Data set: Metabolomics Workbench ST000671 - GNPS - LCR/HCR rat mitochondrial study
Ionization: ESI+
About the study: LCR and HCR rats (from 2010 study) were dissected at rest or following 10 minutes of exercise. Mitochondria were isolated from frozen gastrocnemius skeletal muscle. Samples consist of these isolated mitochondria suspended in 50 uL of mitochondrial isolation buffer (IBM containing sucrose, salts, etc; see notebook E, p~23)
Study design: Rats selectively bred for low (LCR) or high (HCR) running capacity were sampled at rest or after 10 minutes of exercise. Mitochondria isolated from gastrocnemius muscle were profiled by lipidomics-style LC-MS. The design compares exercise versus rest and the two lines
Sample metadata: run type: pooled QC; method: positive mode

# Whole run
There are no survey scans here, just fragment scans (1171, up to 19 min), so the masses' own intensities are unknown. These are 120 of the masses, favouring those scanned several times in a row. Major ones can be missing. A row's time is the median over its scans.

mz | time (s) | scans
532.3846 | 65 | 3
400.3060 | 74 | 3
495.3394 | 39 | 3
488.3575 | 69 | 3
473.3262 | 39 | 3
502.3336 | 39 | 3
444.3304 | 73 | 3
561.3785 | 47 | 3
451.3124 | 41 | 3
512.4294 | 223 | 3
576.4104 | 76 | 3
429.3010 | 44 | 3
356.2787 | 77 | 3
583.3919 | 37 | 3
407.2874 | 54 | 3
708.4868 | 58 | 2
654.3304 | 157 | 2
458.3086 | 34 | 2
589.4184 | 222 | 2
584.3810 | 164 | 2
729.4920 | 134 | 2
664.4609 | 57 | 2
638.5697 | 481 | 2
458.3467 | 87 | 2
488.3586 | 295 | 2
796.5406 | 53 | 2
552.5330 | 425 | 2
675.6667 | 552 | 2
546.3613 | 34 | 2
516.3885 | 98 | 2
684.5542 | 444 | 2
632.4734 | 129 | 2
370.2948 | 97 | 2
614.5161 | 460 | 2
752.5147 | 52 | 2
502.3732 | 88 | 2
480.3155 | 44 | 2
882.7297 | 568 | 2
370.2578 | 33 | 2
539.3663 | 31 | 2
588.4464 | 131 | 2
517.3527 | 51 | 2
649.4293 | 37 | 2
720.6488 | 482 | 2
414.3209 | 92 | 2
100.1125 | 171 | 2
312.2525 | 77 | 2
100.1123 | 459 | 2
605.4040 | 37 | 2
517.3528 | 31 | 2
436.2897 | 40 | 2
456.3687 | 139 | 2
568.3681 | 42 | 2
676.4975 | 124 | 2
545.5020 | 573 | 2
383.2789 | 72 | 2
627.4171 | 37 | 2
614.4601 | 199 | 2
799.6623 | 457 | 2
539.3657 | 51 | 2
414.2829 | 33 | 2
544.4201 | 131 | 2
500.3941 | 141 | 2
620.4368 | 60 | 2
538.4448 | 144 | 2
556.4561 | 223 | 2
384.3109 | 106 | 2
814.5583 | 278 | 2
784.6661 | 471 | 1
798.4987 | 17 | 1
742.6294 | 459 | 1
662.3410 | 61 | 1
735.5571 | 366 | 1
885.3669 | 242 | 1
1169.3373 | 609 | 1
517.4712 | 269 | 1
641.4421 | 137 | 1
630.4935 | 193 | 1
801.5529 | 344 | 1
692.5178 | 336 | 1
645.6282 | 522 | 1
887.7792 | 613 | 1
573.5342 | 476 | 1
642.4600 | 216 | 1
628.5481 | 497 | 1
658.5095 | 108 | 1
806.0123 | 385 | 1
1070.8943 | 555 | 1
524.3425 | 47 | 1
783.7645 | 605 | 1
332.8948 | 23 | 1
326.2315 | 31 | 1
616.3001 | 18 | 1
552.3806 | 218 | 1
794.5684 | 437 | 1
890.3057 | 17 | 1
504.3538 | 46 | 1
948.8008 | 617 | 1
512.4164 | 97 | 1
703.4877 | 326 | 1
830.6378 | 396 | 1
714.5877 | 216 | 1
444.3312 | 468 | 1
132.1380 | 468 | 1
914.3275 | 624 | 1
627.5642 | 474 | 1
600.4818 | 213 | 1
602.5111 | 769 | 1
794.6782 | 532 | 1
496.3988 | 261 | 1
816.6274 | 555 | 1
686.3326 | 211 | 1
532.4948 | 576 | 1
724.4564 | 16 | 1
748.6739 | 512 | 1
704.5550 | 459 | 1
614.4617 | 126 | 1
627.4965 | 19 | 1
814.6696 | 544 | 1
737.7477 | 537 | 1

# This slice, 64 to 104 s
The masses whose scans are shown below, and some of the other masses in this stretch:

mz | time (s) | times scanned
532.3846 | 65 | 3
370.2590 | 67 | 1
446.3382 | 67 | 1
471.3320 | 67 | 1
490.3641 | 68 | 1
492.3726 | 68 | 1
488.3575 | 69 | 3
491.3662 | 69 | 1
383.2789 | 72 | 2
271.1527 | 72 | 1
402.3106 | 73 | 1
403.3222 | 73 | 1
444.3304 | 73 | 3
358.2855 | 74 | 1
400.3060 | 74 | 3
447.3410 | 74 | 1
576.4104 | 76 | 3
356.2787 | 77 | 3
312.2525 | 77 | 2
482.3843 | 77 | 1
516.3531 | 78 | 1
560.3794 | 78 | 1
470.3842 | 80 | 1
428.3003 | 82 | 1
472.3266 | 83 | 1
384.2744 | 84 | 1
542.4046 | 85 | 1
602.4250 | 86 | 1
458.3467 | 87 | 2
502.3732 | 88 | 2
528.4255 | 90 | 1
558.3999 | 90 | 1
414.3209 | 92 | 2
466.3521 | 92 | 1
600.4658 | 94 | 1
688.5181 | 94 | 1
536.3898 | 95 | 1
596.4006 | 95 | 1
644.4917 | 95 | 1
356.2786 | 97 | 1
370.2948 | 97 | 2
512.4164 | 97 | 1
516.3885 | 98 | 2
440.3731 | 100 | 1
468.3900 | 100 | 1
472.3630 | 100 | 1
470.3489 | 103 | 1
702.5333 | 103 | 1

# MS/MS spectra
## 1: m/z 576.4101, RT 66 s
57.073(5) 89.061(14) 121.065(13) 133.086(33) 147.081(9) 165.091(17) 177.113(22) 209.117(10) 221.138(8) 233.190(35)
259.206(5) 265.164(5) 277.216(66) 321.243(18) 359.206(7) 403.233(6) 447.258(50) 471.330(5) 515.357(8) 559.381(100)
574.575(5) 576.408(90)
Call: C30H58NO9+; most likely C30H54O9 as [M+NH4]+. No structure assigned. Estimated probability 1.00.
Assigned peaks: 121.065: C8H9O+; 133.086: C6H13O3+; 147.081: C10H11O+; 165.091: C10H13O2+; 177.113: C8H17O4+; 209.117: C12H17O3+; 221.138: C10H21O5+; 233.190: C16H25O+; 259.206: C18H27O+; 265.164: C12H25O6+; 277.216: C18H29O2+; 359.206: C18H31O7+; 403.233: C20H35O8+ loss of C10H23NO; 447.258: C22H39O9+ loss of C8H19N; 471.330: C26H47O7+ loss of C4H11NO2; 515.357: C28H51O8+ loss of C2H7NO; 559.381: C30H55O9+ loss of NH3; 576.408: precursor
Chance of each structure for C30H54O9 [M+NH4]+: Anapoe-X-114, CC(C)(C)CC(C)(C)c1ccc(OCCOCCOCCOCCOCCOCCOCCOCCO)cc1: 49%; other: 51%

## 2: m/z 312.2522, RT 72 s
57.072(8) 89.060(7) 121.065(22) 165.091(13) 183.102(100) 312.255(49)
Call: Composition C18H34NO3+; not identified further. Estimated probability 0.98.
Assigned peaks: 121.065: C8H9O+; 165.091: C10H13O2+; 183.102: C10H15O3+ loss of C8H19N; 312.255: precursor

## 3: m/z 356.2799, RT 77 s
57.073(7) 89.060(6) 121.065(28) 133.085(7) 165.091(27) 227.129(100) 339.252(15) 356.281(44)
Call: C20H38NO4+; most likely C20H34O4 as [M+NH4]+. No structure assigned. Estimated probability 0.98.
Assigned peaks: 121.065: C8H9O+; 165.091: C10H13O2+; 227.129: C12H19O4+ loss of C8H19N; 339.252: C20H35O4+ loss of NH3; 356.281: precursor
Chance of each structure for C20H34O4 [M+NH4]+: CC(C)(C)CC(C)(C)c1ccc(OCCOCCOCCO)cc1: 62%; CCCCCC(C)(C)c1ccc(OCCOCCOCCO)cc1: 6%; other: 32%

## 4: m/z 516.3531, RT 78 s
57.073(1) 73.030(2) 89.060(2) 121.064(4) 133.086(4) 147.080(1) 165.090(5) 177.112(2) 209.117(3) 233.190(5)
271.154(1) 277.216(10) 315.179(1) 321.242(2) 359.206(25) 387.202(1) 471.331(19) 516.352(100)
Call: Ion formula probably C27H50NO8+. Estimated probability 0.69.
Assigned peaks: 121.064: C8H9O+; 147.080: C10H11O+; 165.090: C10H13O2+; 209.117: C12H17O3+; 233.190: C16H25O+; 271.154: C14H23O5+; 277.216: C18H29O2+; 315.179: C16H27O6+; 321.242: C20H33O3+ loss of C7H17NO5; 359.206: C18H31O7+ loss of C9H19NO; 387.202: C19H31O8+ loss of C8H19N; 471.331: C26H47O7+ loss of CH3NO; 516.352: precursor
Chance of each structure for C27H46O8 [M+NH4]+: CC(C)(C)CC(C)(C)c1ccc(OCCOCCOCCOCCOCCOCCOC=O)cc1 (in silico): 17%; other: 83%

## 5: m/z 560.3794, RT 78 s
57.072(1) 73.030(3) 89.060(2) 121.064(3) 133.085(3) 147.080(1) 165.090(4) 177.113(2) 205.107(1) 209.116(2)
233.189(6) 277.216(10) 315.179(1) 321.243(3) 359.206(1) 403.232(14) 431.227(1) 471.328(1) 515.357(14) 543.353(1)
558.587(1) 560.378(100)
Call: C29H54NO9+; most likely C29H50O9 as [M+NH4]+. No structure assigned. Estimated probability 0.86.
Assigned peaks: 89.060: C4H9O2+; 121.064: C8H9O+; 133.085: C6H13O3+; 147.080: C10H11O+; 165.090: C10H13O2+; 177.113: C8H17O4+; 205.107: C9H17O5+; 209.116: C12H17O3+; 233.189: C16H25O+; 277.216: C18H29O2+; 315.179: C16H27O6+; 321.243: C20H33O3+; 359.206: C18H31O7+; 403.232: C20H35O8+ loss of C9H19NO; 431.227: C21H35O9+ loss of C8H19N; 515.357: C28H51O8+ loss of CH3NO; 543.353: C29H51O9+ loss of NH3; 560.378: precursor
Chance of each structure for C29H50O9 [M+NH4]+: CC(C)(C)CC(C)(C)c1ccc(OCCOCCOCCOCCOCCOCCOCCOC=O)cc1 (in silico): 12%; other: 88%

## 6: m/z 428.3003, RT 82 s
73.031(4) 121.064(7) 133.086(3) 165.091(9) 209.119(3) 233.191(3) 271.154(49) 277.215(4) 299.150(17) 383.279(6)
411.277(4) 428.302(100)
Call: C23H42NO6+; most likely C23H38O6 as [M+NH4]+. No structure assigned. Estimated probability 0.91.
Assigned peaks: 121.064: C8H9O+; 165.091: C10H13O2+; 233.191: C16H25O+ loss of C7H17NO5; 271.154: C14H23O5+ loss of C9H19NO; 277.215: C18H29O2+ loss of C5H13NO4; 299.150: C15H23O6+ loss of C8H19N; 383.279: C22H39O5+ loss of CH3NO; 411.277: C23H39O6+ loss of NH3; 428.302: precursor
Chance of each structure for C23H38O6 [M+NH4]+: CC(C)(C)CC(C)(C)c1ccc(OCCOCCOCCOCCOC=O)cc1 (in silico): 19%; other: 81%

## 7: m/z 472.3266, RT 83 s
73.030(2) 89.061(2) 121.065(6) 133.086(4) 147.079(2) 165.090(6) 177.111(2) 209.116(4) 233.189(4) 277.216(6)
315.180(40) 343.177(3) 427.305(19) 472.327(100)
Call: C25H46NO7+; most likely C25H42O7 as [M+NH4]+. No structure assigned. Estimated probability 0.90.
Assigned peaks: 121.065: C8H9O+; 165.090: C10H13O2+; 209.116: C12H17O3+; 233.189: C16H25O+; 277.216: C18H29O2+ loss of C7H17NO5; 315.180: C16H27O6+ loss of C9H19NO; 343.177: C17H27O7+ loss of C8H19N; 427.305: C24H43O6+ loss of CH3NO; 472.327: precursor
Chance of each structure for C25H42O7 [M+NH4]+: CC(C)(C)CC(C)(C)c1ccc(OCCOCCOCCOCCOCCOC=O)cc1 (in silico): 19%; CCCCCCCCOCCOCCOCCOCCOCCOc1ccc(C=O)cc1: 3%; other: 78%

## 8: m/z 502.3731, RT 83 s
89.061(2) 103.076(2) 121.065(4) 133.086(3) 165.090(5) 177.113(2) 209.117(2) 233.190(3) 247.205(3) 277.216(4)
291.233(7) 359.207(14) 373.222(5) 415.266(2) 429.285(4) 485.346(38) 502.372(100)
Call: C27H52NO7+; most likely C27H48O7 as [M+NH4]+. No structure assigned. Estimated probability 0.88. Class: Benzene and substituted derivatives.
Assigned peaks: 103.076: C5H11O2+; 121.065: C8H9O+; 165.090: C10H13O2+; 209.117: C12H17O3+; 233.190: C16H25O+; 247.205: C17H27O+; 359.207: C18H31O7+ loss of C9H21N; 373.222: C19H33O7+ loss of C8H19N; 429.285: C23H41O7+ loss of C4H11N; 485.346: C27H49O7+ loss of NH3; 502.372: precursor
Chance of each structure for C27H48O7 [M+NH4]+: CCCCCCC(C)(C)c1ccc(OCCOCCOCCOCCOCCOCCO)cc1: 13%; CCCCCCCCCc1ccc(OCCOCCOCCOCCOCCOCCO)cc1: 12%; other: 75%

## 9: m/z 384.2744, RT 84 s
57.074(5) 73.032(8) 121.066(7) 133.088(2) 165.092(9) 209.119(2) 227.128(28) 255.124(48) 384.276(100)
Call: Tentative formulas, best first: C21H38NO5+, score 0.61. Assuming C21H38NO5+: fragment formulas: 255.124 C13H19O5+, 227.128 C12H19O4+, 209.119 C12H17O3+, 165.092 C10H13O2+, 121.066 C8H9O+. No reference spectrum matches. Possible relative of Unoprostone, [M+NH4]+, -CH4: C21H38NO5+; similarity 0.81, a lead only.

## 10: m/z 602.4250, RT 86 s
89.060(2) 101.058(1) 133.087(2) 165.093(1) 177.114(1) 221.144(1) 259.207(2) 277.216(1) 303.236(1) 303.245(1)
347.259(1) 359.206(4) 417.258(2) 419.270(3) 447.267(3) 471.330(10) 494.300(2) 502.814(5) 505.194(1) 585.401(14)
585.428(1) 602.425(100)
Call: Ion formula probably C32H60NO9+. This ion alone may not settle the call. Estimated probability 0.69.
Assigned peaks: 259.207: C18H27O+; 277.216: C18H29O2+; 359.206: C18H31O7+; 471.330: C26H47O7+ loss of C6H13NO2; 585.401: C32H57O9+ loss of NH3; 602.425: precursor

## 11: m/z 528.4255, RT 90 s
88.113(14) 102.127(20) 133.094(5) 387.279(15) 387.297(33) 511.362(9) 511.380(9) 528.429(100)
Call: By mass alone: 102.127 C6H16N+, 88.113 C5H14N+. Tentative formulas, best first: C30H58NO6+, score 0.28. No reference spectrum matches.

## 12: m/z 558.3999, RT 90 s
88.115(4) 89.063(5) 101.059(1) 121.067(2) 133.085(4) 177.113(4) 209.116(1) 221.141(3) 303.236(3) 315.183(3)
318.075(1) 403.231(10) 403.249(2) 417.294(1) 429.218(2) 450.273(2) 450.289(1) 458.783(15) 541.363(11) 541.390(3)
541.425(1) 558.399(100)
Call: Ion formula probably C30H56NO8+. This ion alone may not settle the call.

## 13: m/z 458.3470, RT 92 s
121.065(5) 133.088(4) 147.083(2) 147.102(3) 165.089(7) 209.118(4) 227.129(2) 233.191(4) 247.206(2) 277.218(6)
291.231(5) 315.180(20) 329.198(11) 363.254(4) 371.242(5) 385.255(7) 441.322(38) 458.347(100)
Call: [M+NH4]+ of C25H44O6; best candidate, uncertain: COCCOCCOCCOCCOCCOc1ccc(C(C)(C)CC(C)(C)C)cc1. Estimated probability 0.56.
Assigned peaks: 121.065: C8H9O+; 147.102: C7H15O3+; 209.118: C12H17O3+; 227.129: C12H19O4+; 233.191: C16H25O+; 247.206: C17H27O+; 315.180: C16H27O6+ loss of C9H21N; 329.198: C17H29O6+ loss of C8H19N; 363.254: C22H35O4+; 371.242: C20H35O6+ loss of C5H13N; 441.322: C25H45O6+ loss of NH3; 458.347: precursor
Chance of each structure for C25H44O6 [M+NH4]+: COCCOCCOCCOCCOCCOc1ccc(C(C)(C)CC(C)(C)C)cc1: 56%; CCCCCCC(C)(C)c1ccc(OCCOCCOCCOCCOCCO)cc1: 4%; CCC(C)(C)CC(C)(C)c1ccc(OCCOCCOCCOCCOCCO)cc1 (in silico): 3%; other: 37%

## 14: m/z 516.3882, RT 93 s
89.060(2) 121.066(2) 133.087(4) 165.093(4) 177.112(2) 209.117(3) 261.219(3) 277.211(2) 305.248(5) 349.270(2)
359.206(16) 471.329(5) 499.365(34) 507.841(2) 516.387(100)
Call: C28H54NO7+; most likely C28H50O7 as [M+NH4]+. No structure assigned. Estimated probability 0.94. Class: Benzene and substituted derivatives.
Assigned peaks: 121.066: C8H9O+; 209.117: C12H17O3+; 359.206: C18H31O7+ loss of C10H23N; 499.365: C28H51O7+ loss of NH3; 516.387: precursor
Chance of each structure for C28H50O7 [M+NH4]+: CCCCCCCCCCc1ccc(OCCOCCOCCOCCOCCOCCO)cc1: 8%; CCCCCCCC(C)(C)c1ccc(OCCOCCOCCOCCOCCOCCO)cc1 (in silico): 3%; other: 89%

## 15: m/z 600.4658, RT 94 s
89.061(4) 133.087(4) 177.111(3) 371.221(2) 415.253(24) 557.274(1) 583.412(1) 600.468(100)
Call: [M+NH4]+ of C30H62O10; a weak lead is Polidocanol, CCCCCCCCCCCCOCCOCCOCCOCCOCCOCCOCCOCCOCCO or something close to it. Estimated probability 0.70. Class: Organooxygen compounds.
Assigned peaks: 89.061: C4H9O2+; 133.087: C6H13O3+; 415.253: C18H39O10+ loss of C12H27N; 600.468: precursor

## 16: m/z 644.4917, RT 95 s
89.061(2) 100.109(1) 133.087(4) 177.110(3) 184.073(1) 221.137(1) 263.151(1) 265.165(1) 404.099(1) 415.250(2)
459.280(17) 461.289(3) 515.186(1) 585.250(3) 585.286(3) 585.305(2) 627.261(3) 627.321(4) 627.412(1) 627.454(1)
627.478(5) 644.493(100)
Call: By mass alone: 133.087 C6H13O3+, 89.061 C4H9O2+. Often a marker: 133.087 (polyethylene glycol unit); isomers are possible. No confident formula. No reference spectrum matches.

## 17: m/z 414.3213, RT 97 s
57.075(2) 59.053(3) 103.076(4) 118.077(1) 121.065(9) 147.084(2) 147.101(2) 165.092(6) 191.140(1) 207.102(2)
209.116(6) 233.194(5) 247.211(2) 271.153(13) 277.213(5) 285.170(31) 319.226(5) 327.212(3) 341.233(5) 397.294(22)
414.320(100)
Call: C23H44NO5+; most likely C23H40O5 as [M+NH4]+. No structure assigned. Estimated probability 0.94.
Assigned peaks: 103.076: C5H11O2+; 121.065: C8H9O+; 147.101: C7H15O3+; 165.092: C10H13O2+; 207.102: C12H15O3+; 271.153: C14H23O5+ loss of C9H21N; 285.170: C15H25O5+ loss of C8H19N; 319.226: C20H31O3+; 341.233: C19H33O5+ loss of C4H11N; 397.294: C23H41O5+ loss of NH3; 414.320: precursor
Chance of each structure for C23H40O5 [M+NH4]+: COCCOCCOCCOCCOc1ccc(C(C)(C)CC(C)(C)C)cc1 (in silico): 19%; nonoxynol 4, CCCCCCCCCc1ccc(OCCOCCOCCOCCO)cc1: 4%; other: 77%

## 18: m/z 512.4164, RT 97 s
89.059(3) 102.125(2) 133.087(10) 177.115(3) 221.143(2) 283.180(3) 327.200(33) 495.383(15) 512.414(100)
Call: C26H58NO8+; most likely C26H54O8 as [M+NH4]+. No structure assigned. Estimated probability 0.97. Class: Organooxygen compounds.
Assigned peaks: 89.059: C4H9O2+; 133.087: C6H13O3+; 327.200: C14H31O8+ loss of C12H27N; 512.414: precursor
Chance of each structure for C26H54O8 [M+NH4]+: Dodecylheptaglycol, CCCCCCCCCCCCOCCOCCOCCOCCOCCOCCOCCO: 17%; CCCCCCCCCCC(C)OCCOCCOCCOCCOCCOCCOCCO (in silico): 7%; CCCCCCCC(CCCC)OCCOCCOCCOCCOCCOCCOCCO: 6%; other: 70%

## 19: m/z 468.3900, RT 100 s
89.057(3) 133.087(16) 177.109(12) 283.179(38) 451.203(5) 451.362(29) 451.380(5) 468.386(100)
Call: Composition C24H54NO7+; not identified further. This scan alone may not settle the call.

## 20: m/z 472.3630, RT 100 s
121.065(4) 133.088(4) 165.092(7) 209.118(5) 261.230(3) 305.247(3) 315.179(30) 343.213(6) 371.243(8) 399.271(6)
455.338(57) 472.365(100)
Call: C26H50NO6+; most likely C26H46O6 as [M+NH4]+. No structure assigned. Estimated probability 0.94.
Assigned peaks: 121.065: C8H9O+; 165.092: C10H13O2+; 209.118: C12H17O3+; 315.179: C16H27O6+ loss of C10H23N; 343.213: C18H31O6+ loss of C8H19N; 371.243: C20H35O6+ loss of C6H15N; 455.338: C26H47O6+ loss of NH3; 472.365: precursor

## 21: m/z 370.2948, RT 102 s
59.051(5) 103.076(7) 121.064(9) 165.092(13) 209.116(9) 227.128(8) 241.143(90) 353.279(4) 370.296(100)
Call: C21H40NO4+; most likely C21H36O4 as [M+NH4]+. No structure assigned. This scan alone may not settle the call. Estimated probability 0.77.
Assigned peaks: 103.076: C5H11O2+; 165.092: C10H13O2+; 227.128: C12H19O4+ loss of C9H21N; 241.143: C13H21O4+ loss of C8H19N; 370.296: precursor
Chance of each structure for C21H36O4 [M+NH4]+: CCCCCCC(C)(C)c1ccc(OCCOCCOCCO)cc1: 22%; COCCOCCOCCOc1ccc(C(C)(C)CC(C)(C)C)cc1: 3%; other: 75%

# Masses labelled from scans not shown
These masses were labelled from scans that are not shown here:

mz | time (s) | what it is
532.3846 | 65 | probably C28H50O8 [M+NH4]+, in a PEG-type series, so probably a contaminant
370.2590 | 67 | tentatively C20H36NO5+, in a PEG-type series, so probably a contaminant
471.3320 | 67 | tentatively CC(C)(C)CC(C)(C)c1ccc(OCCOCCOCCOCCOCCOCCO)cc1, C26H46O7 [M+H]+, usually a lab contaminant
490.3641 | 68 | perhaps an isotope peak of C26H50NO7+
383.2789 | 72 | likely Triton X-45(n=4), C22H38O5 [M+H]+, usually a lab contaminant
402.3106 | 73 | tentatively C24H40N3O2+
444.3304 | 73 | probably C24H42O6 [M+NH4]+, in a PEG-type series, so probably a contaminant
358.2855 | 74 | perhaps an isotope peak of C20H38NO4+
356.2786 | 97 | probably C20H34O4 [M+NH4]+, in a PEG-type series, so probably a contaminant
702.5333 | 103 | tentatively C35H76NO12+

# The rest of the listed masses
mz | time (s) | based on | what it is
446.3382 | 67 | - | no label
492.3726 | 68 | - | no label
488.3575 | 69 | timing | probably [M+NH4]+ of the molecule that gives 471.3320 (C26H46O7), usually a lab contaminant
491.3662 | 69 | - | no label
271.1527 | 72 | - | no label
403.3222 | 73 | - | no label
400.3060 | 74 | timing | probably [M+NH4]+ of the molecule that gives 383.2789 (likely Triton X-45(n=4)), usually a lab contaminant
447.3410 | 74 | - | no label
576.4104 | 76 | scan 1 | probably C30H54O9 [M+NH4]+, in a PEG-type series, so probably a contaminant
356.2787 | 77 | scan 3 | probably C20H34O4 [M+NH4]+, in a PEG-type series, so probably a contaminant
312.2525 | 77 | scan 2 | C18H34NO3+, in a PEG-type series, so probably a contaminant
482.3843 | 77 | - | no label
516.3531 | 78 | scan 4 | tentatively C27H50NO8+, in a PEG-type series, so probably a contaminant
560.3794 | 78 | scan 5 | probably C29H50O9 [M+NH4]+, in a PEG-type series, so probably a contaminant
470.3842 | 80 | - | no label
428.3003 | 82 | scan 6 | probably C23H38O6 [M+NH4]+, in a PEG-type series, so probably a contaminant
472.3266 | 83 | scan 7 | probably C25H42O7 [M+NH4]+, in a PEG-type series, so probably a contaminant
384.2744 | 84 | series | probably a PEG-type polymer or detergent, one of a series with steps of C2H4O
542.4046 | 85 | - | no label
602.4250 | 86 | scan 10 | tentatively C32H60NO9+, in a PEG-type series, so probably a contaminant
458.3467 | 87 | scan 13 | tentatively COCCOCCOCCOCCOCCOc1ccc(C(C)(C)CC(C)(C)C)cc1, C25H44O6 [M+NH4]+, usually a lab contaminant
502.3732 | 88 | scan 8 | probably C27H48O7 [M+NH4]+, in a PEG-type series, so probably a contaminant
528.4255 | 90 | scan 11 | no label
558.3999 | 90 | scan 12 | tentatively C30H56NO8+, in a PEG-type series, so probably a contaminant
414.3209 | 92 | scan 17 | probably C23H40O5 [M+NH4]+, in a PEG-type series, so probably a contaminant
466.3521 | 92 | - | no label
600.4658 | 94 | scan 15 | tentatively Polidocanol or an isomer, C30H62O10 [M+NH4]+, usually a lab contaminant
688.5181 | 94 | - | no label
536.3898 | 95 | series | probably a PEG-type polymer or detergent, one of a series with steps of C2H4O
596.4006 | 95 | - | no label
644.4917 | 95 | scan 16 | no label
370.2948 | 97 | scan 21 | probably C21H36O4 [M+NH4]+, in a PEG-type series, so probably a contaminant
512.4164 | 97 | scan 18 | probably C26H54O8 [M+NH4]+
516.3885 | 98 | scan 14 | probably C28H50O7 [M+NH4]+
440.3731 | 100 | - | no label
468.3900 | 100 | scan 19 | probably C24H54NO7+
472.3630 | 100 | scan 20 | probably C26H46O6 [M+NH4]+
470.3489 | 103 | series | probably a PEG-type polymer or detergent, one of a series with steps of C2H4O

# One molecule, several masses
- At 67 s, 2 masses probably come from one molecule, tentatively CC(C)(C)CC(C)(C)c1ccc(OCCOCCOCCOCCOCCOCCO)cc1 (C26H46O7), usually a lab contaminant: 471.3320 [M+H]+ and 488.3575 [M+NH4]+.
- At 72 s, 2 masses probably come from one molecule, likely Triton X-45(n=4) (C22H38O5), usually a lab contaminant: 383.2789 [M+H]+ and 400.3060 [M+NH4]+.